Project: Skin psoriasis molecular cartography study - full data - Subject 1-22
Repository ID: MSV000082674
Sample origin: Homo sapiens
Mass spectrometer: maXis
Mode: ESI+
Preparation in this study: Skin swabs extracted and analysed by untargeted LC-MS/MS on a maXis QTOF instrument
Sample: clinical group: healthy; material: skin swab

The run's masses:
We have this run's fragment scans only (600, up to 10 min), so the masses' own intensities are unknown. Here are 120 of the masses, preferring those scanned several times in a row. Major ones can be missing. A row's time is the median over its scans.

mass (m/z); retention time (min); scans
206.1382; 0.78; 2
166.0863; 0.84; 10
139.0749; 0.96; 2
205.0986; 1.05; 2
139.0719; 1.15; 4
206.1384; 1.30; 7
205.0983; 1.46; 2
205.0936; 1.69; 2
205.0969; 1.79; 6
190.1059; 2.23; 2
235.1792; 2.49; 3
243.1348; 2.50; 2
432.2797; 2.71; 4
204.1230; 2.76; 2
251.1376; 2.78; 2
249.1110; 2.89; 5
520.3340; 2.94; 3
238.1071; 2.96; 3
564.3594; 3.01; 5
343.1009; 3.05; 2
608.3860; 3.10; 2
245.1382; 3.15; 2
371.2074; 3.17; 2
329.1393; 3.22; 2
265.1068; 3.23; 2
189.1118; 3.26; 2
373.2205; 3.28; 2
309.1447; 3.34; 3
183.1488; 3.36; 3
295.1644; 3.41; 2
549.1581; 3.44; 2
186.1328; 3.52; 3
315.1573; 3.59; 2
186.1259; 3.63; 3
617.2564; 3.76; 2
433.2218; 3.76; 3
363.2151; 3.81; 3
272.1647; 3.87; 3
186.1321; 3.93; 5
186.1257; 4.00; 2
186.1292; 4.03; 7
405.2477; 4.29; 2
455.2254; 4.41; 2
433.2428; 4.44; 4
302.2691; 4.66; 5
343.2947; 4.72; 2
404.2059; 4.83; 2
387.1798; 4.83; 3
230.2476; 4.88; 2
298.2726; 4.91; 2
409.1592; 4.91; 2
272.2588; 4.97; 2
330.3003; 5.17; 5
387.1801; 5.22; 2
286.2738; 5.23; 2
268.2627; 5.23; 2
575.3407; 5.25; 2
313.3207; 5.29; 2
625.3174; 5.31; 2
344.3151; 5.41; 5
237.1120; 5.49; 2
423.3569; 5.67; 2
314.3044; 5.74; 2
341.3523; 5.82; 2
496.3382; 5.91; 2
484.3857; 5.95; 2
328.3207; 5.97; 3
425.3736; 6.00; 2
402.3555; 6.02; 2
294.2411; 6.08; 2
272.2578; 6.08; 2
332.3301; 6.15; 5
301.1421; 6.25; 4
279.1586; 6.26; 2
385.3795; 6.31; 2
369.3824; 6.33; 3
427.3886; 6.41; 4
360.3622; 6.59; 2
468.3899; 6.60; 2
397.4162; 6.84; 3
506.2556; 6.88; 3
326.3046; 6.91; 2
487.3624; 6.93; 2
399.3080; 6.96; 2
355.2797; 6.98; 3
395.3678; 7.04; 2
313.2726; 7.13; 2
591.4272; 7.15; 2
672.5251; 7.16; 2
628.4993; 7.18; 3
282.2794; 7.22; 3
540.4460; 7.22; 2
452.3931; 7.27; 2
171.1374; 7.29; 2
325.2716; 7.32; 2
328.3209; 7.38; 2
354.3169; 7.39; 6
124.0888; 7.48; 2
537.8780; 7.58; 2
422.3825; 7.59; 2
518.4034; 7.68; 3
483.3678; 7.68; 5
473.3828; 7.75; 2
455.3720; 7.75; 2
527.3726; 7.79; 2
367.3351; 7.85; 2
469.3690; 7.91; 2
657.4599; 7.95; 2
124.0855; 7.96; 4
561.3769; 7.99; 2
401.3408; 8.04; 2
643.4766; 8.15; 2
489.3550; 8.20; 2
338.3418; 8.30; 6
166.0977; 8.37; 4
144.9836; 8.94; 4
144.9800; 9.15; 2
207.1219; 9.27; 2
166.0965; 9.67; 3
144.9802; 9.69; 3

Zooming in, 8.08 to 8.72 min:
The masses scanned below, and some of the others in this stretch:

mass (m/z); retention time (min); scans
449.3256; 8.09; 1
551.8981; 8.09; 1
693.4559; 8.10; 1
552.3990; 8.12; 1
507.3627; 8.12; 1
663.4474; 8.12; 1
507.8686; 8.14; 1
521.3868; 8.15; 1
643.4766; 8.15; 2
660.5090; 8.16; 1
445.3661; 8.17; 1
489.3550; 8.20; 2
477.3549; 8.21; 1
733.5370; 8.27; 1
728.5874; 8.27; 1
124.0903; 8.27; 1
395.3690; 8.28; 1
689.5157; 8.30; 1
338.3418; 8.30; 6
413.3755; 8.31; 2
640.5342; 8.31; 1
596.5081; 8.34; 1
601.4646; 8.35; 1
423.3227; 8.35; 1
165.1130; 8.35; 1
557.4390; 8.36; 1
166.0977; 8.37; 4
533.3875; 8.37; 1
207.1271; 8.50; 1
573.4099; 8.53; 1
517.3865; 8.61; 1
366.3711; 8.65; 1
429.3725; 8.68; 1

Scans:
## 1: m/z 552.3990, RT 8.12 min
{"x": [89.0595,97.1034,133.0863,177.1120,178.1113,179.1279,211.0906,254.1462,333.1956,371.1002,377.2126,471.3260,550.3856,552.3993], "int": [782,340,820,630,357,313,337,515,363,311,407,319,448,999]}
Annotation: Low-mass fragments fit 133.0863 C6H13O3+, 89.0595 C4H9O2+.

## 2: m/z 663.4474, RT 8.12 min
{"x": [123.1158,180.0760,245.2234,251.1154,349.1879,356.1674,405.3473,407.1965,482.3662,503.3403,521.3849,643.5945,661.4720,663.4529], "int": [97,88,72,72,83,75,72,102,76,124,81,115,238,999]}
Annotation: Unassigned.

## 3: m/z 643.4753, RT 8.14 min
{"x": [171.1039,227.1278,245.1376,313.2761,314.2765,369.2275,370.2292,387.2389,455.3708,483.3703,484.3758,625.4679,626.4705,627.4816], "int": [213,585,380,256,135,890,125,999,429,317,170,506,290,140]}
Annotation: Best ion formula, uncertain: C36H67O9+.
Peak formulas, by exact mass: 626.4705 C36H66O8+• | 625.4679 C36H65O8+ (H2O lost) | 483.3703 C28H51O6+ | 455.3708 C27H51O5+ | 387.2389 C20H35O7+ | 369.2275 C20H33O6+ | 245.1376 C12H21O5+ | 227.1278 C12H19O4+

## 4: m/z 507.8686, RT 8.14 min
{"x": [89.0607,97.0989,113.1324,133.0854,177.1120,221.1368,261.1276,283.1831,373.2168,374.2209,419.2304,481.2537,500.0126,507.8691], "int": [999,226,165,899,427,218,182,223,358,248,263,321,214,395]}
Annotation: Low-mass fragments fit 113.1324 C8H17+, 89.0607 C4H9O2+.

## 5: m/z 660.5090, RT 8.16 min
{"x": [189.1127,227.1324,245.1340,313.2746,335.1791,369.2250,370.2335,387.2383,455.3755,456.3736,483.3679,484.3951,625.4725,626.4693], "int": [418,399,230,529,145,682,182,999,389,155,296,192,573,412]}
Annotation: Best ion formula, uncertain: C36H70NO9+. A better scan would help confirm this.

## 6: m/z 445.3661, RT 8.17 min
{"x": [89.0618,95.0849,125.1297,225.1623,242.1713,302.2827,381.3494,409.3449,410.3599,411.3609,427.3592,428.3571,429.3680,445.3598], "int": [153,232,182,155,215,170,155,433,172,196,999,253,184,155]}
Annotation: Ion formula C29H49O3+; adduct and structure open.

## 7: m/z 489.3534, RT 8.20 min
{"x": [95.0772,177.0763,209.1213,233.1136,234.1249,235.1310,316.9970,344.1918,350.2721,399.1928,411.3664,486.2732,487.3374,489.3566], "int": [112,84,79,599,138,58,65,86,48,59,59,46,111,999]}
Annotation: Best ion formula, uncertain: C30H49O5+. A better scan would help confirm this.

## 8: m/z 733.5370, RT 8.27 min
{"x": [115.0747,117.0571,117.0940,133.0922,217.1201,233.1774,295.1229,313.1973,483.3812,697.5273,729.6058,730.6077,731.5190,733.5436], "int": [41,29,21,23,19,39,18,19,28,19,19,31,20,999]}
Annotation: Best ion formula, uncertain: C38H78NaO11+. Another ion of the same compound would help confirm this.

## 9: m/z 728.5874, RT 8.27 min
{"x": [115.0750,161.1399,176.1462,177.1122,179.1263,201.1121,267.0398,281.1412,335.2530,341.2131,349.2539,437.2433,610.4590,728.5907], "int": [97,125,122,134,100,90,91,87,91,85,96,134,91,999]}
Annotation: Best ion formula, uncertain: C38H82NO11+. A better scan would help confirm this.

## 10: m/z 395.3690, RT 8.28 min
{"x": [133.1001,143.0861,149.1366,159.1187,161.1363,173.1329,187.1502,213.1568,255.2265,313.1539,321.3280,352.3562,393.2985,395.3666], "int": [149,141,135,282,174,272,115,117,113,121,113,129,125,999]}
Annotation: Best ion formula, uncertain: C29H47+. A better scan would help confirm this.

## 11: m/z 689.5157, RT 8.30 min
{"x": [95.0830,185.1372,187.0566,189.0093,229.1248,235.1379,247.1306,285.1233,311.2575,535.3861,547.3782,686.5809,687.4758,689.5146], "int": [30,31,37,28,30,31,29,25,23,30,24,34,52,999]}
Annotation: Best ion formula, uncertain: C36H74NaO10+. Another ion of the same compound would help confirm this.

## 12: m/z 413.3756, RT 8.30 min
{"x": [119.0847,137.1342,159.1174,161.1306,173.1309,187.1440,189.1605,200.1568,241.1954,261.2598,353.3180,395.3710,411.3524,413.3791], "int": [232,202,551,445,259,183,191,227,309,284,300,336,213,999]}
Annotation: Ion formula C29H49O+; adduct and structure open. A better scan would help confirm this.

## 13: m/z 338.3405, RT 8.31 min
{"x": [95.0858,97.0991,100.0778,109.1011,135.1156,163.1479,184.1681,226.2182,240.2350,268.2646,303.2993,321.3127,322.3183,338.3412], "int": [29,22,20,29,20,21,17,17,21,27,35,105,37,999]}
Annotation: Probably FA 22:1 amide, C22H43NO, as [M+H]+. (p = 0.75).
Peak formulas, by exact mass: 338.3412 C22H44NO+ precursor | 321.3127 C22H41O+ (NH3 lost) | 268.2646 C17H34NO+ (C5H10 lost) | 184.1681 C11H22NO+ | 163.1479 C12H19+ | 135.1156 C10H15+ | 109.1011 C8H13+ | 95.0858 C7H11+

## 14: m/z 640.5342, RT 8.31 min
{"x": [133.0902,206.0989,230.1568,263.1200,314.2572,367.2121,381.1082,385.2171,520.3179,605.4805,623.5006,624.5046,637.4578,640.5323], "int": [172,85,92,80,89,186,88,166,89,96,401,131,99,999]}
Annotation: Best ion formula, uncertain: C34H74NO9+. A better scan would help confirm this.

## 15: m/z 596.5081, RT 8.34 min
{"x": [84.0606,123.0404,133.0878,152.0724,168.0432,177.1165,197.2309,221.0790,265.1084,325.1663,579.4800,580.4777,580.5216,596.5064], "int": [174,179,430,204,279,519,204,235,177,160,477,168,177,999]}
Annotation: Best ion formula, uncertain: C32H70NO8+.

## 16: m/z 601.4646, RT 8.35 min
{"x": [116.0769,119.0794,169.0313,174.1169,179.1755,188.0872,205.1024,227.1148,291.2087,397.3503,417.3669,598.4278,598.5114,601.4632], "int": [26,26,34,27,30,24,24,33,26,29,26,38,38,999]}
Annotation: Best ion formula, uncertain: C32H66NaO8+. Another ion of the same compound would help confirm this.

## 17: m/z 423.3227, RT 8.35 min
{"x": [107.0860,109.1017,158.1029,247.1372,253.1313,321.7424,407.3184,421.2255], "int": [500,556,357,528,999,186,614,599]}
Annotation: Low-mass fragments fit 109.1017 C8H13+, 107.0860 C8H11+.

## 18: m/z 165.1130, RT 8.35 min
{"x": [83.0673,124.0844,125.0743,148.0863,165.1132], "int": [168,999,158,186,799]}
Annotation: Best ion formula, uncertain: C8H13N4+. A better scan would help confirm this.

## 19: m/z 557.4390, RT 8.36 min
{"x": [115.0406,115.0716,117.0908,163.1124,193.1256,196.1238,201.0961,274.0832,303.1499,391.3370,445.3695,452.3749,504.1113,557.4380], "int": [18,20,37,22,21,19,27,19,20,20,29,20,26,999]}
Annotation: Best ion formula, uncertain: C30H62NaO7+. Another ion of the same compound would help confirm this.

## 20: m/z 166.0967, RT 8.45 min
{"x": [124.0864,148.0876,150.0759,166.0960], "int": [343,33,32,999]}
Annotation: Likely formula C8H11N3O ([M+H]+, ion C8H12N3O+). (p = 0.88).
Chance of each structure for C8H11N3O [M+H]+: 4% N-(2,4-diaminophenyl)acetamide, CC(=O)Nc1ccc(N)cc1N | 4% CC(=O)Nc1cc(C)cc(N)n1 (in silico) | 3% CC(=O)Nc1ccc(C)c(N)n1 (in silico) | 3% CC(=O)Nc1nc(N)ccc1C (in silico) | 86% none of these
Peak formulas, by exact mass: 166.0960 C8H12N3O+ precursor | 148.0876 C8H10N3+ (H2O lost) | 124.0864 C6H10N3+ (C2H2O lost)

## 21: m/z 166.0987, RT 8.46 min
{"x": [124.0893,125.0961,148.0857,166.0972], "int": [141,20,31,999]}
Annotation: Best ion formula, uncertain: C8H12N3O+. A better scan would help confirm this.

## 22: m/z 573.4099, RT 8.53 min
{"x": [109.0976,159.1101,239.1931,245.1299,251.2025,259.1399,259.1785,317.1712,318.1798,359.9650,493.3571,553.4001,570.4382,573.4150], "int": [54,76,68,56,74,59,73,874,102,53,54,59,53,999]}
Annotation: Likely formula C33H58O6 ([M+Na]+, ion C33H58NaO6+). A better scan would help confirm this. (p = 0.82).
Peak formulas, by exact mass: 573.4150 C33H58NaO6+ precursor | 318.1798 C17H27NaO4+• | 317.1712 C17H26NaO4+

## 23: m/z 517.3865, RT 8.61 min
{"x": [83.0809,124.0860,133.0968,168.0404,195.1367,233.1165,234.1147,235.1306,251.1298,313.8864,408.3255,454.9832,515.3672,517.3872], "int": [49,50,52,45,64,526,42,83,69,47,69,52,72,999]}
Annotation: Best ion formula, uncertain: C32H53O5+. A better scan would help confirm this. (p = 0.79).
Peak formulas, by exact mass: 517.3872 C32H53O5+ precursor | 408.3255 C25H44O4+• | 233.1165 C14H17O3+ | 195.1367 C12H19O2+

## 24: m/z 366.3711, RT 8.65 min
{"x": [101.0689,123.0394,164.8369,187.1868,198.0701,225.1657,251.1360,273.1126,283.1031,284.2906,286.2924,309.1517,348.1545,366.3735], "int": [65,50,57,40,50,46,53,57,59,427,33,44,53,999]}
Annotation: Best ion formula, uncertain: C24H48NO+. A better scan would help confirm this.

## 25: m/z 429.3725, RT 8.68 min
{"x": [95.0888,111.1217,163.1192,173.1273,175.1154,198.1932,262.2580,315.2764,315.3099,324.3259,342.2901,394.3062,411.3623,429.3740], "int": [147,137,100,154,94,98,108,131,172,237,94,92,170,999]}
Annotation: Best ion formula, uncertain: C29H49O2+. Some main peaks are unassigned, so the spectrum may be mixed.

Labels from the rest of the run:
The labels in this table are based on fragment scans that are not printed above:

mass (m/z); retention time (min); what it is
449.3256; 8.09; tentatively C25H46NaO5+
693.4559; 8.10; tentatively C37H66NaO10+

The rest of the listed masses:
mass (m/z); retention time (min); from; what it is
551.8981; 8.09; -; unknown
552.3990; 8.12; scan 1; unknown
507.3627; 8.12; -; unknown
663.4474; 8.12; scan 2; unknown
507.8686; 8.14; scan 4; unknown
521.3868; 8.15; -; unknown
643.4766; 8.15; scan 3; tentatively C36H67O9+
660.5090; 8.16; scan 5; tentatively C36H70NO9+
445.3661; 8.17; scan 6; probably C29H49O3+
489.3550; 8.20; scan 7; tentatively C30H49O5+
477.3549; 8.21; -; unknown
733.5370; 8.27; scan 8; tentatively C38H78NaO11+
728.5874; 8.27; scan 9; tentatively C38H82NO11+
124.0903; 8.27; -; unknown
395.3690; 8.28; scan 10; tentatively C29H47+
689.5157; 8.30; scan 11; tentatively C36H74NaO10+
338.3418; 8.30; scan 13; likely FA 22:1 amide, C22H43NO [M+H]+, usually a lab contaminant
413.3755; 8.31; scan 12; probably C29H49O+
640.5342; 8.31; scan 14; tentatively C34H74NO9+
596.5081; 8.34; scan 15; tentatively C32H70NO8+
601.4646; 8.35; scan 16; tentatively C32H66NaO8+
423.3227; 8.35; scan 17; unknown
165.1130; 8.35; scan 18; tentatively C8H13N4+
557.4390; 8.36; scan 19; tentatively C30H62NaO7+
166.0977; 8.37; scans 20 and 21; probably C8H11N3O [M+H]+
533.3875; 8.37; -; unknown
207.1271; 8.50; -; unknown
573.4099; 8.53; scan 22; probably C33H58O6 [M+Na]+
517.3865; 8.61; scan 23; tentatively C32H53O5+
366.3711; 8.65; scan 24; tentatively C24H48NO+
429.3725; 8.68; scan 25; tentatively C29H49O2+ (the spectrum may be mixed)